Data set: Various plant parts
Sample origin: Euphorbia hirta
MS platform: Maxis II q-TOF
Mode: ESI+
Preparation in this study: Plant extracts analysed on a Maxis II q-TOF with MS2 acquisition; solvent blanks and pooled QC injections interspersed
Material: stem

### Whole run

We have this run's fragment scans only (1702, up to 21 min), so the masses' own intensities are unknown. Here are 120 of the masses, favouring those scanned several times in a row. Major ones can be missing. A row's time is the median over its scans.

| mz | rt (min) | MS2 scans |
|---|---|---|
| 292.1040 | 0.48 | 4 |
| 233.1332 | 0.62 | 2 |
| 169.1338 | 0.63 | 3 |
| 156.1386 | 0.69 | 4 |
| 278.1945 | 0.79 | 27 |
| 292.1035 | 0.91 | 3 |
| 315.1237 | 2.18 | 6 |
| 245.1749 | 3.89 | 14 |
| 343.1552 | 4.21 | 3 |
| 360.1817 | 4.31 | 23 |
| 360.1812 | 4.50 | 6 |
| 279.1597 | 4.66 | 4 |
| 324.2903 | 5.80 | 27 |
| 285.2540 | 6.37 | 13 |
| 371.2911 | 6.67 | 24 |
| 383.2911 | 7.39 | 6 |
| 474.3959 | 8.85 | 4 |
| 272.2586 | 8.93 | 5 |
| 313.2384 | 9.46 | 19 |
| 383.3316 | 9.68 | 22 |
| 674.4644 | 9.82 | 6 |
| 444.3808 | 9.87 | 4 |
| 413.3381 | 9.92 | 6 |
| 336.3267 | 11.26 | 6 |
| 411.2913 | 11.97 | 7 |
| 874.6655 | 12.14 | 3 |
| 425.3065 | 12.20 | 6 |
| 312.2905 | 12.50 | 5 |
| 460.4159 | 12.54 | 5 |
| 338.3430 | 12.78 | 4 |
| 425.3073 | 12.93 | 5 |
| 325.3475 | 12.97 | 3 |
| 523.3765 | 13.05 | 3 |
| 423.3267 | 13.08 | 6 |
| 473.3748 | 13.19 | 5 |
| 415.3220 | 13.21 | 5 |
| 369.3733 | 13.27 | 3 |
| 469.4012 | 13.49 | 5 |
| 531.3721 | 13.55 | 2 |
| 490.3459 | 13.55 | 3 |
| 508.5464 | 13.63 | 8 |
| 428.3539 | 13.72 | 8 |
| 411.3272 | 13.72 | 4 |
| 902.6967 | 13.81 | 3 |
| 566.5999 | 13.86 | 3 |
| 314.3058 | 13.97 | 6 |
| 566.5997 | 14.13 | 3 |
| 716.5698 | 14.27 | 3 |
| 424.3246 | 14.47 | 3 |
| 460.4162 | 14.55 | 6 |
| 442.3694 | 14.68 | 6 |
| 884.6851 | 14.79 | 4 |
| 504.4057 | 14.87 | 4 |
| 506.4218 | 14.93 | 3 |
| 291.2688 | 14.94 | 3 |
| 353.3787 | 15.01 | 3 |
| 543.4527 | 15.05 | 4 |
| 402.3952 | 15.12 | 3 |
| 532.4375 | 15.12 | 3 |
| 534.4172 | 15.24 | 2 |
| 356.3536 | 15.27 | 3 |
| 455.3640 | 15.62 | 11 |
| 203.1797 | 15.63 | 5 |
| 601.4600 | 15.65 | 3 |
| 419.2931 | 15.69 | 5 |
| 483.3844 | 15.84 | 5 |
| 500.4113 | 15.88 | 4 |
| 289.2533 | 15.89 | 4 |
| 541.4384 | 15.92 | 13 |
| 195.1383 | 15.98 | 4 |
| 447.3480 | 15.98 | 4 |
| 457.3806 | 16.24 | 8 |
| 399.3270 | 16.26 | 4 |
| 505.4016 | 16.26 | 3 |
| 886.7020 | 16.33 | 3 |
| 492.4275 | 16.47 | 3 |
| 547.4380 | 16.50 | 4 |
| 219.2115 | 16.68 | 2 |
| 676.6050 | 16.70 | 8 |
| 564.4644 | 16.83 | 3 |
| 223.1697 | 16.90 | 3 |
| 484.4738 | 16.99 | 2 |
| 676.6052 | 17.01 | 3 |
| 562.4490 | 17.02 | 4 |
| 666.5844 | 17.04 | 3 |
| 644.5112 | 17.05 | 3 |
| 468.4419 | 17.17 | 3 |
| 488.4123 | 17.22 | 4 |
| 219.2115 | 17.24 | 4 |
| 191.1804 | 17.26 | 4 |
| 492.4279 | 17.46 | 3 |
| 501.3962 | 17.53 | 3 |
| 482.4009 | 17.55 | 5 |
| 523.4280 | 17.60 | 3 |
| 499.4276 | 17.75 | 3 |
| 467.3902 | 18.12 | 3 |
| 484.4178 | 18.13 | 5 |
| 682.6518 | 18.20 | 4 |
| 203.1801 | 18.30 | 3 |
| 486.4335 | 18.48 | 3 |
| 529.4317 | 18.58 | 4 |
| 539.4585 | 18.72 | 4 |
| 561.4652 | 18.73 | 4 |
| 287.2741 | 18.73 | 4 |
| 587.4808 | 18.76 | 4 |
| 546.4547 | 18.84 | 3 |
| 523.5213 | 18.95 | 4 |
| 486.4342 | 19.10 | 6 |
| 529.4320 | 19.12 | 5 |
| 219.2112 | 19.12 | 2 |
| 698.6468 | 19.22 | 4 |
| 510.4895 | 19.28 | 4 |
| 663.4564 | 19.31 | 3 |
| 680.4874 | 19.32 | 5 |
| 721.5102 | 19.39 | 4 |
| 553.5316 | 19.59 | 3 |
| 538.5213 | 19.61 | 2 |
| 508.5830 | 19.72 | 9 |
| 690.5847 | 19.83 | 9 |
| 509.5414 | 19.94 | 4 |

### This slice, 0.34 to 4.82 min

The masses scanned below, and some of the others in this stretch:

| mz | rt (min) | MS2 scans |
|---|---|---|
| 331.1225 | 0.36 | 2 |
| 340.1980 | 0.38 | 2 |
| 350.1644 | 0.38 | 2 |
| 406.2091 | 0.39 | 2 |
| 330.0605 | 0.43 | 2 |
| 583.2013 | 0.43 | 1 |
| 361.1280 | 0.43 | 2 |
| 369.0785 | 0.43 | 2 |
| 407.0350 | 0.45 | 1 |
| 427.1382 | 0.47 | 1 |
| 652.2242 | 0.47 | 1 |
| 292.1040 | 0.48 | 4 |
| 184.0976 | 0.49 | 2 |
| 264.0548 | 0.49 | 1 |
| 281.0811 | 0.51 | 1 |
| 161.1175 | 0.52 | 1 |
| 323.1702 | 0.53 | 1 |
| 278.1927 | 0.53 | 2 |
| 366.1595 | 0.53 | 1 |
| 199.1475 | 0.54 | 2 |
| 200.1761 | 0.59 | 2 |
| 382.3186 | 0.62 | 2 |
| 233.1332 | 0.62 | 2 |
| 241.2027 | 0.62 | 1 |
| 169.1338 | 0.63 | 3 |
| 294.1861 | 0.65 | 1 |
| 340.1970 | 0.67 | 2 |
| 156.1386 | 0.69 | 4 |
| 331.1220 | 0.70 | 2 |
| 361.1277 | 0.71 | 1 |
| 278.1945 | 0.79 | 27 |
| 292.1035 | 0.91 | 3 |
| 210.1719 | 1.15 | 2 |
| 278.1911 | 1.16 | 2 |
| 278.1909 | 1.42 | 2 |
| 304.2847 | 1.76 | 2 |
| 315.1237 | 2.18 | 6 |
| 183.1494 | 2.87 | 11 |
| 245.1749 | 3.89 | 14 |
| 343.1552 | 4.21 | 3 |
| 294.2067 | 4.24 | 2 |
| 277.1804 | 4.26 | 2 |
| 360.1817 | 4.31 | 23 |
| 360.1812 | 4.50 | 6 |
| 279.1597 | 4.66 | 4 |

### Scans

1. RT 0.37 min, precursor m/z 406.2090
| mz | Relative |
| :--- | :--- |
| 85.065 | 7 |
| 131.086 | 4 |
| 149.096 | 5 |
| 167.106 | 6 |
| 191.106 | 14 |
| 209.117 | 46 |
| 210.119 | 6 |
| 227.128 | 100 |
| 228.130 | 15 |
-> Likely formula C18H28O9 ([M+NH4]+, ion C18H32NO9+). Estimated probability 0.98. Class: Fatty Acyls.
Annotated peaks: 227.128 = C12H19O4+ | 209.117 = C12H17O3+ | 191.106 = C12H15O2+ | 167.106 = C10H15O2+ | 149.096 = C10H13O+ | 85.065 = C5H9O+

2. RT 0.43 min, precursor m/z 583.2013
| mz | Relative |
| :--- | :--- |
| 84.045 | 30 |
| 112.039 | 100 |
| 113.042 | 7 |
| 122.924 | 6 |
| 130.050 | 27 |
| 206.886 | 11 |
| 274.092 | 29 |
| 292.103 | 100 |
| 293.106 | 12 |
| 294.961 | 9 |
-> Possibly a dimer of the ion at 292.103. Low-mass fragments fit 130.050 C5H8NO3+, 112.039 C5H6NO2+, 84.045 C4H6NO+. Often a marker: 84.045 (glutamate or glutamine fragment); isomers are possible.

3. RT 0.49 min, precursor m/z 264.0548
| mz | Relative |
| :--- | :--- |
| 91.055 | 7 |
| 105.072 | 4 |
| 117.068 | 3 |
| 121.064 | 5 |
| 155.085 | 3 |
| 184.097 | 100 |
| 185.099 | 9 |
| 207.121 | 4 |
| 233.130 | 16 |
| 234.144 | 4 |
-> Ion formula probably C9H14NO6S+. Estimated probability 0.59.
Annotated peaks: 184.097 = C9H14NO3+ loss of SO3 | 121.064 = C8H9O+

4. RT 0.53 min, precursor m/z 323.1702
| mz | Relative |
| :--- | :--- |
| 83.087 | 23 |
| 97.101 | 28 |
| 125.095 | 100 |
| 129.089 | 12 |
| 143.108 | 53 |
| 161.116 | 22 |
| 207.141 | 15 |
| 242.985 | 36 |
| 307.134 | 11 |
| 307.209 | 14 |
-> Likely formula C14H26O8 ([M+H]+, ion C14H27O8+).

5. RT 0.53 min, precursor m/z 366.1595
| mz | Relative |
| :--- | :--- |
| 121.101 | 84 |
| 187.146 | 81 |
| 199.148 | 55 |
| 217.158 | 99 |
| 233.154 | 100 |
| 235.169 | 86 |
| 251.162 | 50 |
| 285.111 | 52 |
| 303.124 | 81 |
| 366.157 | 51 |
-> Low-mass fragments fit 121.101 C9H13+.

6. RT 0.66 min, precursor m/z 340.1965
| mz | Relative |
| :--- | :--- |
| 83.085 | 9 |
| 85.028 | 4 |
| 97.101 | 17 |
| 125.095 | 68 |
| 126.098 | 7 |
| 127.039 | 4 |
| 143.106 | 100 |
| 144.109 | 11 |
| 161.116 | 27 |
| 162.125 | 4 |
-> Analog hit: 2-(hydroxymethyl)-6-(3-hydroxy-6-methylheptoxy)oxane-3,4,5-triol | CC(C)CCC(O)CCOC1OC(CO)C(O)C(O)C1O | [M+NH4]+ | delta +13.9793 | +O -H2. So [M+NH4]+ of C14H26O8. The scaffold is a hypothesis.
Annotated peaks: 161.116 = C8H17O3+ | 143.106 = C8H15O2+ | 127.039 = C6H7O3+ | 125.095 = C8H13O+ | 83.085 = C6H11+

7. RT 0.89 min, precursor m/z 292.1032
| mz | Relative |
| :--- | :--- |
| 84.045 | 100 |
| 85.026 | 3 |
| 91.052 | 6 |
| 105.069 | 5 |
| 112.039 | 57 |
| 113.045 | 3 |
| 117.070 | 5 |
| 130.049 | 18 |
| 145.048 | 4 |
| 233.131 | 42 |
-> Likely formula C11H17NO8 ([M+H]+, ion C11H18NO8+). Estimated probability 0.95.
Annotated peaks: 130.049 = C5H8NO3+ | 117.070 = C9H9+ | 112.039 = C5H6NO2+ | 105.069 = C8H9+ | 84.045 = C4H6NO+

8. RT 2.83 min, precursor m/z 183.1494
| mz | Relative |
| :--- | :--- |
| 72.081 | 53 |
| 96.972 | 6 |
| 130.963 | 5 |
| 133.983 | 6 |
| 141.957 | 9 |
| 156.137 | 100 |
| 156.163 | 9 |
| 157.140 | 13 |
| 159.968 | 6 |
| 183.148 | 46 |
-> Likely formula C10H18N2O ([M+H]+, ion C10H19N2O+). This scan alone may not settle the call. Estimated probability 0.92.
Annotated peaks: 183.148 = C10H19N2O+ (precursor) | 156.137 = C9H18NO+ loss of HCN | 72.081 = C4H10N+
Ranked candidates: 7% N-(1-cyano-2-methylpropyl)-3-methylbutanamide, CC(C)CC(=O)NC(C#N)C(C)C as [M+H]+ | 4% Valrocemide, CCCC(CCC)C(=O)NCC(N)=O as [M+H-H2O]+ | 3% N-(1-cyano-2-methylpropyl)-2,2-dimethylpropanamide, CC(C)C(C#N)NC(=O)C(C)(C)C as [M+H]+ | 86% not listed

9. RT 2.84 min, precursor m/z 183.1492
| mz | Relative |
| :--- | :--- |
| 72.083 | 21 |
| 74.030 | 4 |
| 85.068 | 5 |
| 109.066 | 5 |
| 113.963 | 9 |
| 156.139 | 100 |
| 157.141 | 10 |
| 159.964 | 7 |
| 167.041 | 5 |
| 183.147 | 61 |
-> Likely formula C10H18N2O ([M+H]+, ion C10H19N2O+). This scan alone may not settle the call. Estimated probability 0.92.
Annotated peaks: 183.147 = C10H19N2O+ (precursor) | 156.139 = C9H18NO+ loss of HCN | 109.066 = C7H9O+ loss of C3H10N2
Ranked candidates: 7% N-(1-cyano-2-methylpropyl)-3-methylbutanamide, CC(C)CC(=O)NC(C#N)C(C)C as [M+H]+ | 4% Valrocemide, CCCC(CCC)C(=O)NCC(N)=O as [M+H-H2O]+ | 3% N-(1-cyano-2-methylpropyl)-2,2-dimethylpropanamide, CC(C)C(C#N)NC(=O)C(C)(C)C as [M+H]+ | 86% not listed

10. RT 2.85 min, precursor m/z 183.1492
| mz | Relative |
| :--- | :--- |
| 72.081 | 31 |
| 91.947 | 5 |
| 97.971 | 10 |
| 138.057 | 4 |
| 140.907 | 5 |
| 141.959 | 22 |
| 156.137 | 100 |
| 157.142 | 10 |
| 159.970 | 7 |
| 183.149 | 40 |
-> Likely formula C10H18N2O ([M+H]+, ion C10H19N2O+). This scan alone may not settle the call. Estimated probability 0.92.
Annotated peaks: 183.149 = C10H19N2O+ (precursor) | 156.137 = C9H18NO+ loss of HCN | 72.081 = C4H10N+
Ranked candidates: 7% N-(1-cyano-2-methylpropyl)-3-methylbutanamide, CC(C)CC(=O)NC(C#N)C(C)C as [M+H]+ | 4% Valrocemide, CCCC(CCC)C(=O)NCC(N)=O as [M+H-H2O]+ | 3% N-(1-cyano-2-methylpropyl)-2,2-dimethylpropanamide, CC(C)C(C#N)NC(=O)C(C)(C)C as [M+H]+ | 86% not listed

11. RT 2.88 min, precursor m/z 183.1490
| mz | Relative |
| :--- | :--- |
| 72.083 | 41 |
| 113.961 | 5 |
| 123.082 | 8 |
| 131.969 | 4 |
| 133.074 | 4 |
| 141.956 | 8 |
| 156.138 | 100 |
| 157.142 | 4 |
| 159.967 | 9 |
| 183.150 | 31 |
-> Likely formula C10H18N2O ([M+H]+, ion C10H19N2O+). This scan alone may not settle the call. Estimated probability 0.92.
Annotated peaks: 183.150 = C10H19N2O+ (precursor) | 156.138 = C9H18NO+ loss of HCN
Ranked candidates: 7% N-(1-cyano-2-methylpropyl)-3-methylbutanamide, CC(C)CC(=O)NC(C#N)C(C)C as [M+H]+ | 4% Valrocemide, CCCC(CCC)C(=O)NCC(N)=O as [M+H-H2O]+ | 3% N-(1-cyano-2-methylpropyl)-2,2-dimethylpropanamide, CC(C)C(C#N)NC(=O)C(C)(C)C as [M+H]+ | 86% not listed

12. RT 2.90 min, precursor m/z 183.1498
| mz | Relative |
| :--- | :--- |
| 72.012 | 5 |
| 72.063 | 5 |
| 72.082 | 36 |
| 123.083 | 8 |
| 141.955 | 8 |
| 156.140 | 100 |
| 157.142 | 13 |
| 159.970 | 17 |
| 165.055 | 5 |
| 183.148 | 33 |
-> Ion formula probably C10H19N2O+. This scan alone may not settle the call.

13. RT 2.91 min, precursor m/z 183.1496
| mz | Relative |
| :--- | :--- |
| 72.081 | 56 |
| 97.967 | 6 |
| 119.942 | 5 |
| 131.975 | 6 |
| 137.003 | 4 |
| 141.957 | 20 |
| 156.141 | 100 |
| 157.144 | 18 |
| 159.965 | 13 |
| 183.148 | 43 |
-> Composition C10H19N2O+; not identified further. This scan alone may not settle the call. Some main peaks are unassigned, so the spectrum may be mixed.

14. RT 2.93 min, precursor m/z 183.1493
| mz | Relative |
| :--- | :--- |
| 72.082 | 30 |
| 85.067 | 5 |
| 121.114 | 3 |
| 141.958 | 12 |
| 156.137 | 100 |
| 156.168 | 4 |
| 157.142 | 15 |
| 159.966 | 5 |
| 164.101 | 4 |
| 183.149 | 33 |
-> Likely formula C10H18N2O ([M+H]+, ion C10H19N2O+). This scan alone may not settle the call. Estimated probability 0.91.
Annotated peaks: 183.149 = C10H19N2O+ (precursor) | 156.137 = C9H18NO+ loss of HCN
Ranked candidates: 7% N-(1-cyano-2-methylpropyl)-3-methylbutanamide, CC(C)CC(=O)NC(C#N)C(C)C as [M+H]+ | 4% Valrocemide, CCCC(CCC)C(=O)NCC(N)=O as [M+H-H2O]+ | 3% N-(1-cyano-2-methylpropyl)-2,2-dimethylpropanamide, CC(C)C(C#N)NC(=O)C(C)(C)C as [M+H]+ | 86% not listed

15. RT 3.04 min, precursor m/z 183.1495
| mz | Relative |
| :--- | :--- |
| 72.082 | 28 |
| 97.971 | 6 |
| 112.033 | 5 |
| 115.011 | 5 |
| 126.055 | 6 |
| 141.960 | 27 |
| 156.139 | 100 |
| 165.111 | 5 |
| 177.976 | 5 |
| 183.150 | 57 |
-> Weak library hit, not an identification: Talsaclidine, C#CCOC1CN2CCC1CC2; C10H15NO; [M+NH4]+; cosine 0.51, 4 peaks. Losses from the precursor: HCN to 156.139. Low-mass fragments fit 156.139 C9H18NO+.

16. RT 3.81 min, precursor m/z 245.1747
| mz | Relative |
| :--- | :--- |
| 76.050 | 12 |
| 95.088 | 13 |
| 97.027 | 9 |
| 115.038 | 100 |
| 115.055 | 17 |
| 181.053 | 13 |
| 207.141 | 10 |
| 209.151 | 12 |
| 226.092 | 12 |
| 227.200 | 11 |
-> Ion formula probably C13H25O4+.

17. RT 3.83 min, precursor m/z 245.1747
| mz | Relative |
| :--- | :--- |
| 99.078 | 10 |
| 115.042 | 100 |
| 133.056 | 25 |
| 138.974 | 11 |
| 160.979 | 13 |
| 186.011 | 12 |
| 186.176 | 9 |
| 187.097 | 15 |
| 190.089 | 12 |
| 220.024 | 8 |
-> Composition C13H25O4+; not identified further. This scan alone may not settle the call. Some main peaks are unassigned, so the spectrum may be mixed.

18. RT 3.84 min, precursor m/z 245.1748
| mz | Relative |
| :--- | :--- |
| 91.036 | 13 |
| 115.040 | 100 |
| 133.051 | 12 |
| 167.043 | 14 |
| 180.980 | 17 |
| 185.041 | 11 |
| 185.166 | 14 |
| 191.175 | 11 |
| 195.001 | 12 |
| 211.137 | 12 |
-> Ion formula probably C13H25O4+.

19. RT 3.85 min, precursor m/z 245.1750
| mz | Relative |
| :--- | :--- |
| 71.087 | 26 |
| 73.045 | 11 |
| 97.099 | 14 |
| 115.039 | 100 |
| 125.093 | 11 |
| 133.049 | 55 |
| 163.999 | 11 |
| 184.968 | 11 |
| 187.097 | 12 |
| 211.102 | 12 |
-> Likely formula C13H24O4 ([M+H]+, ion C13H25O4+). Estimated probability 0.79.
Annotated peaks: 187.097 = C9H15O4+ loss of C4H10 | 133.049 = C5H9O4+ | 115.039 = C5H7O3+

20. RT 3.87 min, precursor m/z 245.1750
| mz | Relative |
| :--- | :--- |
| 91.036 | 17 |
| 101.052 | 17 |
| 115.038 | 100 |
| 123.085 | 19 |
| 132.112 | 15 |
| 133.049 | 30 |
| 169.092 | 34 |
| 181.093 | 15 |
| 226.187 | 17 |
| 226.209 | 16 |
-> Ion formula probably C13H25O4+. Some main peaks are unassigned, so the spectrum may be mixed.

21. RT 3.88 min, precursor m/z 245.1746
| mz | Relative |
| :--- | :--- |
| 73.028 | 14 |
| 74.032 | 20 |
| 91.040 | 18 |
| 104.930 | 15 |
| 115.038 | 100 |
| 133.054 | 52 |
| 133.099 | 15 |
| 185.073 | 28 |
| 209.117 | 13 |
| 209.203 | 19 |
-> Ion formula probably C13H25O4+. Some main peaks are unassigned, so the spectrum may be mixed.

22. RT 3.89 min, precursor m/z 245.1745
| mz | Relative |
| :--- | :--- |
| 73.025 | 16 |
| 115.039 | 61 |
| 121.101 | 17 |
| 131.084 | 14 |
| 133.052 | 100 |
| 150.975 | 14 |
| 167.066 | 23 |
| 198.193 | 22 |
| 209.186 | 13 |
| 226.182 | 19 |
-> Ion formula probably C13H25O4+. This scan alone may not settle the call. Some main peaks are unassigned, so the spectrum may be mixed.

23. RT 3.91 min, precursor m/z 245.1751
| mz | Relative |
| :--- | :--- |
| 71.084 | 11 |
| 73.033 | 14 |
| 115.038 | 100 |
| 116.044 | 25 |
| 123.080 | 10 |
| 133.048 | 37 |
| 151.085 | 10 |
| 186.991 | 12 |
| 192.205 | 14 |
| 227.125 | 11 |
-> Likely formula C13H24O4 ([M+H]+, ion C13H25O4+).

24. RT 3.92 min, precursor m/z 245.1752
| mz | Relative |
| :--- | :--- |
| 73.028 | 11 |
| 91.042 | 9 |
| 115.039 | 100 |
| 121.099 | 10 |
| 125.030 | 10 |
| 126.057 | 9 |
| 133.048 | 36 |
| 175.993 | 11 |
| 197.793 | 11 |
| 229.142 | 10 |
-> Likely formula C13H24O4 ([M+H]+, ion C13H25O4+). Estimated probability 0.88.
Annotated peaks: 229.142 = C12H21O4+ loss of CH4 | 133.048 = C5H9O4+ | 115.039 = C5H7O3+ | 73.028 = C3H5O2+

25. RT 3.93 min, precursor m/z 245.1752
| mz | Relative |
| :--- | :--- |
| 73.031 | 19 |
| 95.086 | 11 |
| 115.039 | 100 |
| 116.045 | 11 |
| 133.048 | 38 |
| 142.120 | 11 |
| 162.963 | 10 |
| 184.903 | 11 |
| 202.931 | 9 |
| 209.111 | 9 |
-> Ion formula probably C13H25O4+. Estimated probability 0.80.
Annotated peaks: 133.048 = C5H9O4+ | 115.039 = C5H7O3+ | 95.086 = C7H11+
Ranked candidates for C13H24O4 [M+H]+: 16% ditert-butyl pentanedioate, CC(C)(C)OC(=O)CCCC(=O)OC(C)(C)C | 7% dibutyl pentanedioate, CCCCOC(=O)CCCC(=O)OCCCC | 77% not listed

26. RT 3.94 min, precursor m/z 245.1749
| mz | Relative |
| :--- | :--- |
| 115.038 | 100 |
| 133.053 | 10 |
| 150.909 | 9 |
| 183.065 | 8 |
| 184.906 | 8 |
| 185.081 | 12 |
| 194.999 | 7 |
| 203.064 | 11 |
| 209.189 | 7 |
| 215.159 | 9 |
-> Ion formula probably C13H25O4+. Estimated probability 0.79.
Annotated peaks: 115.038 = C5H7O3+
Ranked candidates for C13H24O4 [M+H]+: 16% ditert-butyl pentanedioate, CC(C)(C)OC(=O)CCCC(=O)OC(C)(C)C | 9% dibutyl pentanedioate, CCCCOC(=O)CCCC(=O)OCCCC | 75% not listed

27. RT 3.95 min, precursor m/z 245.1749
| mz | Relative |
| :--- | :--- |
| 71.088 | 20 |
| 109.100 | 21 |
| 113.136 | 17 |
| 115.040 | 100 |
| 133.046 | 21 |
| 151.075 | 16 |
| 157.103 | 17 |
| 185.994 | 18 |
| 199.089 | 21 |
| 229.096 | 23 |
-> Ion formula probably C13H25O4+. Some main peaks are unassigned, so the spectrum may be mixed.

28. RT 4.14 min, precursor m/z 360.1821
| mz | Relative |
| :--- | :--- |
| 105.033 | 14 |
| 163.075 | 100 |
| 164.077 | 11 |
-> [M+NH4]+ of C20H22O5; best candidate, uncertain: Di(propylene glycol) dibenzoate, CC(COCC(C)OC(=O)c1ccccc1)OC(=O)c1ccccc1. Estimated probability 0.63. Class: Benzene and substituted derivatives.
Annotated peaks: 163.075 = C10H11O2+ | 105.033 = C7H5O+
Ranked candidates for C20H22O5 [M+NH4]+: 63% Di(propylene glycol) dibenzoate, CC(COCC(C)OC(=O)c1ccccc1)OC(=O)c1ccccc1 | 14% 2-(2-benzoyloxypropoxy)propyl benzoate, CC(COC(=O)c1ccccc1)OCC(C)OC(=O)c1ccccc1 | 6% 2-(1-benzoyloxypropan-2-yloxy)propyl benzoate, CC(COC(=O)c1ccccc1)OC(C)COC(=O)c1ccccc1 | 4% 3-(3-benzoyloxypropoxy)propyl benzoate, O=C(OCCCOCCCOC(=O)c1ccccc1)c1ccccc1 | 13% not listed

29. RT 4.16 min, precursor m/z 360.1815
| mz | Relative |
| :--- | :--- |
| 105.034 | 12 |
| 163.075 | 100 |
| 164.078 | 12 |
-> [M+NH4]+ of C20H22O5; best candidate, uncertain: Di(propylene glycol) dibenzoate, CC(COCC(C)OC(=O)c1ccccc1)OC(=O)c1ccccc1. Estimated probability 0.63. Class: Benzene and substituted derivatives.
Annotated peaks: 163.075 = C10H11O2+ | 105.034 = C7H5O+
Ranked candidates for C20H22O5 [M+NH4]+: 63% Di(propylene glycol) dibenzoate, CC(COCC(C)OC(=O)c1ccccc1)OC(=O)c1ccccc1 | 14% 2-(2-benzoyloxypropoxy)propyl benzoate, CC(COC(=O)c1ccccc1)OCC(C)OC(=O)c1ccccc1 | 6% 2-(1-benzoyloxypropan-2-yloxy)propyl benzoate, CC(COC(=O)c1ccccc1)OC(C)COC(=O)c1ccccc1 | 4% 3-(3-benzoyloxypropoxy)propyl benzoate, O=C(OCCCOCCCOC(=O)c1ccccc1)c1ccccc1 | 13% not listed

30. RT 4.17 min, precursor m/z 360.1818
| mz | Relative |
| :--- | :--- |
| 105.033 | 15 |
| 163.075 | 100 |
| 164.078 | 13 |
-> [M+NH4]+ of C20H22O5; best candidate, uncertain: Di(propylene glycol) dibenzoate, CC(COCC(C)OC(=O)c1ccccc1)OC(=O)c1ccccc1. Estimated probability 0.63. Class: Benzene and substituted derivatives.
Annotated peaks: 163.075 = C10H11O2+ | 105.033 = C7H5O+
Ranked candidates for C20H22O5 [M+NH4]+: 63% Di(propylene glycol) dibenzoate, CC(COCC(C)OC(=O)c1ccccc1)OC(=O)c1ccccc1 | 14% 2-(2-benzoyloxypropoxy)propyl benzoate, CC(COC(=O)c1ccccc1)OCC(C)OC(=O)c1ccccc1 | 6% 2-(1-benzoyloxypropan-2-yloxy)propyl benzoate, CC(COC(=O)c1ccccc1)OC(C)COC(=O)c1ccccc1 | 4% 3-(3-benzoyloxypropoxy)propyl benzoate, O=C(OCCCOCCCOC(=O)c1ccccc1)c1ccccc1 | 13% not listed

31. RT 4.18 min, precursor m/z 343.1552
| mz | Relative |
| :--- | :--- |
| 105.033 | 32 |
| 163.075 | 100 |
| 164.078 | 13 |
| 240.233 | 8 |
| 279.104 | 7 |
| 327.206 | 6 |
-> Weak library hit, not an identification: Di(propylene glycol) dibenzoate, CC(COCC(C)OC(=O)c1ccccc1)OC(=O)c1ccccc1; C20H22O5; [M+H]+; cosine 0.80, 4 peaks.

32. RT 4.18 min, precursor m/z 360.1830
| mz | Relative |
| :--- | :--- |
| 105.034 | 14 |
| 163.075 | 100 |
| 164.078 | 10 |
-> [M+NH4]+ of C20H22O5; best candidate, uncertain: Di(propylene glycol) dibenzoate, CC(COCC(C)OC(=O)c1ccccc1)OC(=O)c1ccccc1. Estimated probability 0.63. Class: Benzene and substituted derivatives.
Annotated peaks: 163.075 = C10H11O2+ | 105.034 = C7H5O+
Ranked candidates for C20H22O5 [M+NH4]+: 63% Di(propylene glycol) dibenzoate, CC(COCC(C)OC(=O)c1ccccc1)OC(=O)c1ccccc1 | 14% 2-(2-benzoyloxypropoxy)propyl benzoate, CC(COC(=O)c1ccccc1)OCC(C)OC(=O)c1ccccc1 | 6% 2-(1-benzoyloxypropan-2-yloxy)propyl benzoate, CC(COC(=O)c1ccccc1)OC(C)COC(=O)c1ccccc1 | 4% 3-(3-benzoyloxypropoxy)propyl benzoate, O=C(OCCCOCCCOC(=O)c1ccccc1)c1ccccc1 | 13% not listed

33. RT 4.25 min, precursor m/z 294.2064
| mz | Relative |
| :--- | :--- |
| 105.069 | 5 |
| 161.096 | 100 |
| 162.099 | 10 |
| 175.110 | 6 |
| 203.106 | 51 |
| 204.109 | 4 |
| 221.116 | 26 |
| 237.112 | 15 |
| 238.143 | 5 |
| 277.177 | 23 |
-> Likely formula C17H24O3 ([M+NH4]+, ion C17H28NO3+). Estimated probability 0.84.
Annotated peaks: 277.177 = C17H25O3+ loss of NH3 | 238.143 = C13H20NO3+ loss of C4H8 | 221.116 = C13H17O3+ loss of C4H11N | 175.110 = C12H15O+ | 161.096 = C11H13O+ | 105.069 = C8H9+

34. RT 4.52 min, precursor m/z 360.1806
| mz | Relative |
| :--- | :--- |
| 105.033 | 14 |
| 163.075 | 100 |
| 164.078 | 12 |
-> [M+NH4]+ of C20H22O5; best candidate, uncertain: Di(propylene glycol) dibenzoate, CC(COCC(C)OC(=O)c1ccccc1)OC(=O)c1ccccc1. Estimated probability 0.63. Class: Benzene and substituted derivatives.
Annotated peaks: 163.075 = C10H11O2+ | 105.033 = C7H5O+
Ranked candidates for C20H22O5 [M+NH4]+: 63% Di(propylene glycol) dibenzoate, CC(COCC(C)OC(=O)c1ccccc1)OC(=O)c1ccccc1 | 14% 2-(2-benzoyloxypropoxy)propyl benzoate, CC(COC(=O)c1ccccc1)OCC(C)OC(=O)c1ccccc1 | 6% 2-(1-benzoyloxypropan-2-yloxy)propyl benzoate, CC(COC(=O)c1ccccc1)OC(C)COC(=O)c1ccccc1 | 4% 3-(3-benzoyloxypropoxy)propyl benzoate, O=C(OCCCOCCCOC(=O)c1ccccc1)c1ccccc1 | 13% not listed

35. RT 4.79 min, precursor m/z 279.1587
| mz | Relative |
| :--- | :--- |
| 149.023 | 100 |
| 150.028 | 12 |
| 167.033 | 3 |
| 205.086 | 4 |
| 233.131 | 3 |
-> Likely formula C16H22O4 ([M+H]+, ion C16H23O4+). Estimated probability 1.00. Class: Benzene and substituted derivatives.
Annotated peaks: 149.023 = C8H5O3+
Ranked candidates for C16H22O4 [M+H]+: 12% Dibutyl phthalate, CCCCOC(=O)c1ccccc1C(=O)OCCCC | 88% not listed

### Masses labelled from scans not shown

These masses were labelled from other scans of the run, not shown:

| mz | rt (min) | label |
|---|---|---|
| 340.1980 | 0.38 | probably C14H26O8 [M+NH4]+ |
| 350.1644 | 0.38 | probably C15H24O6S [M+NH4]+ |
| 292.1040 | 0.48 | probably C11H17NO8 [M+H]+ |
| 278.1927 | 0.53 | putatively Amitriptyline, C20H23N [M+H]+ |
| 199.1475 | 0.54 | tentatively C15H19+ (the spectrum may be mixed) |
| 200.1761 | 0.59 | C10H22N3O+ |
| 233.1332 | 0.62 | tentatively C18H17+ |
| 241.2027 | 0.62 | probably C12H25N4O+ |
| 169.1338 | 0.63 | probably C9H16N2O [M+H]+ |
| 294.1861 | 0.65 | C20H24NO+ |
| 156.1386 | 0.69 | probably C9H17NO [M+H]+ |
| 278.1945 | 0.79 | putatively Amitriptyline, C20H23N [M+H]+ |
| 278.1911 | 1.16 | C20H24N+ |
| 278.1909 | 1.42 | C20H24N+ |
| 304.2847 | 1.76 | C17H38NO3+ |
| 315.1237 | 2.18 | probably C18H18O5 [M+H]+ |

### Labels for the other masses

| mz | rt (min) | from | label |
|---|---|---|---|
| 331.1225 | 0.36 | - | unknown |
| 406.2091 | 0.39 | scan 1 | probably C18H28O9 [M+NH4]+ |
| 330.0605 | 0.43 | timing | probably [M+K]+ of the molecule that gives 292.1040 (C11H17NO8) |
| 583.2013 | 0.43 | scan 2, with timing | probably [2M+H]+ of the molecule that gives 292.1040 (C11H17NO8) |
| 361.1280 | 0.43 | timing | probably [M+K]+ of the molecule that gives 340.1980 (C14H26O8) |
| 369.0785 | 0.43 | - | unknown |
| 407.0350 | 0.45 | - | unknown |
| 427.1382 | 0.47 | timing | probably [M+K]+ of the molecule that gives 406.2091 (C18H28O9) |
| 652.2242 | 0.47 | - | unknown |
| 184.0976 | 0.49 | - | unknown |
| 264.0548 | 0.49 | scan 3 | tentatively C9H14NO6S+ |
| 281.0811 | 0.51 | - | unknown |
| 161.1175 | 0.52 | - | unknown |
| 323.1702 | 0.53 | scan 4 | probably C14H26O8 [M+H]+ |
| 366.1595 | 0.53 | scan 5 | unknown |
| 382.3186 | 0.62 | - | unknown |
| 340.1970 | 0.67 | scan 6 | probably C14H26O8 [M+NH4]+ |
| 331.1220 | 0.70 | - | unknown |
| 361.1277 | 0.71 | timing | probably [M+K]+ of the molecule that gives 340.1970 (C14H26O8) |
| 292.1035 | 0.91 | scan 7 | probably C11H17NO8 [M+H]+ |
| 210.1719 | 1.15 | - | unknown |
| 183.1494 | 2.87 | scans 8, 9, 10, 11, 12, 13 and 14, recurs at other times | probably C10H18N2O [M+H]+ (perhaps background, or a peak's tail) |
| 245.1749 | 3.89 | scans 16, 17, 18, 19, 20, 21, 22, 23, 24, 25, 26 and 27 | probably C13H24O4 [M+H]+ |
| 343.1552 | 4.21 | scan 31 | unknown |
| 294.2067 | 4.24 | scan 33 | probably C17H24O3 [M+NH4]+ |
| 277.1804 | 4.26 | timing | probably [M+H]+ of the molecule that gives 294.2067 (C17H24O3) |
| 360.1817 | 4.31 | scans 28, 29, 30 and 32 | tentatively Di(propylene glycol) dibenzoate, C20H22O5 [M+NH4]+, usually a lab contaminant |
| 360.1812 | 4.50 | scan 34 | tentatively Di(propylene glycol) dibenzoate, C20H22O5 [M+NH4]+, usually a lab contaminant |
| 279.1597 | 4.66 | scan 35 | probably C16H22O4 [M+H]+ |

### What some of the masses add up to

- At 0.38 min, 2 masses probably come from one molecule, C14H26O8: 340.1980 [M+NH4]+ and 361.1280 [M+K]+.
- At 0.39 min, 2 masses probably come from one molecule, C18H28O9: 406.2091 [M+NH4]+ and 427.1382 [M+K]+.
- At 0.48 min, 3 masses probably come from one molecule, C11H17NO8: 292.1040 [M+H]+, 330.0605 [M+K]+ and 583.2013 [2M+H]+.
- At 0.67 min, 2 masses probably come from one molecule, C14H26O8: 340.1970 [M+NH4]+ and 361.1277 [M+K]+.
- At 4.24 min, 2 masses probably come from one molecule, C17H24O3: 294.2067 [M+NH4]+ and 277.1804 [M+H]+.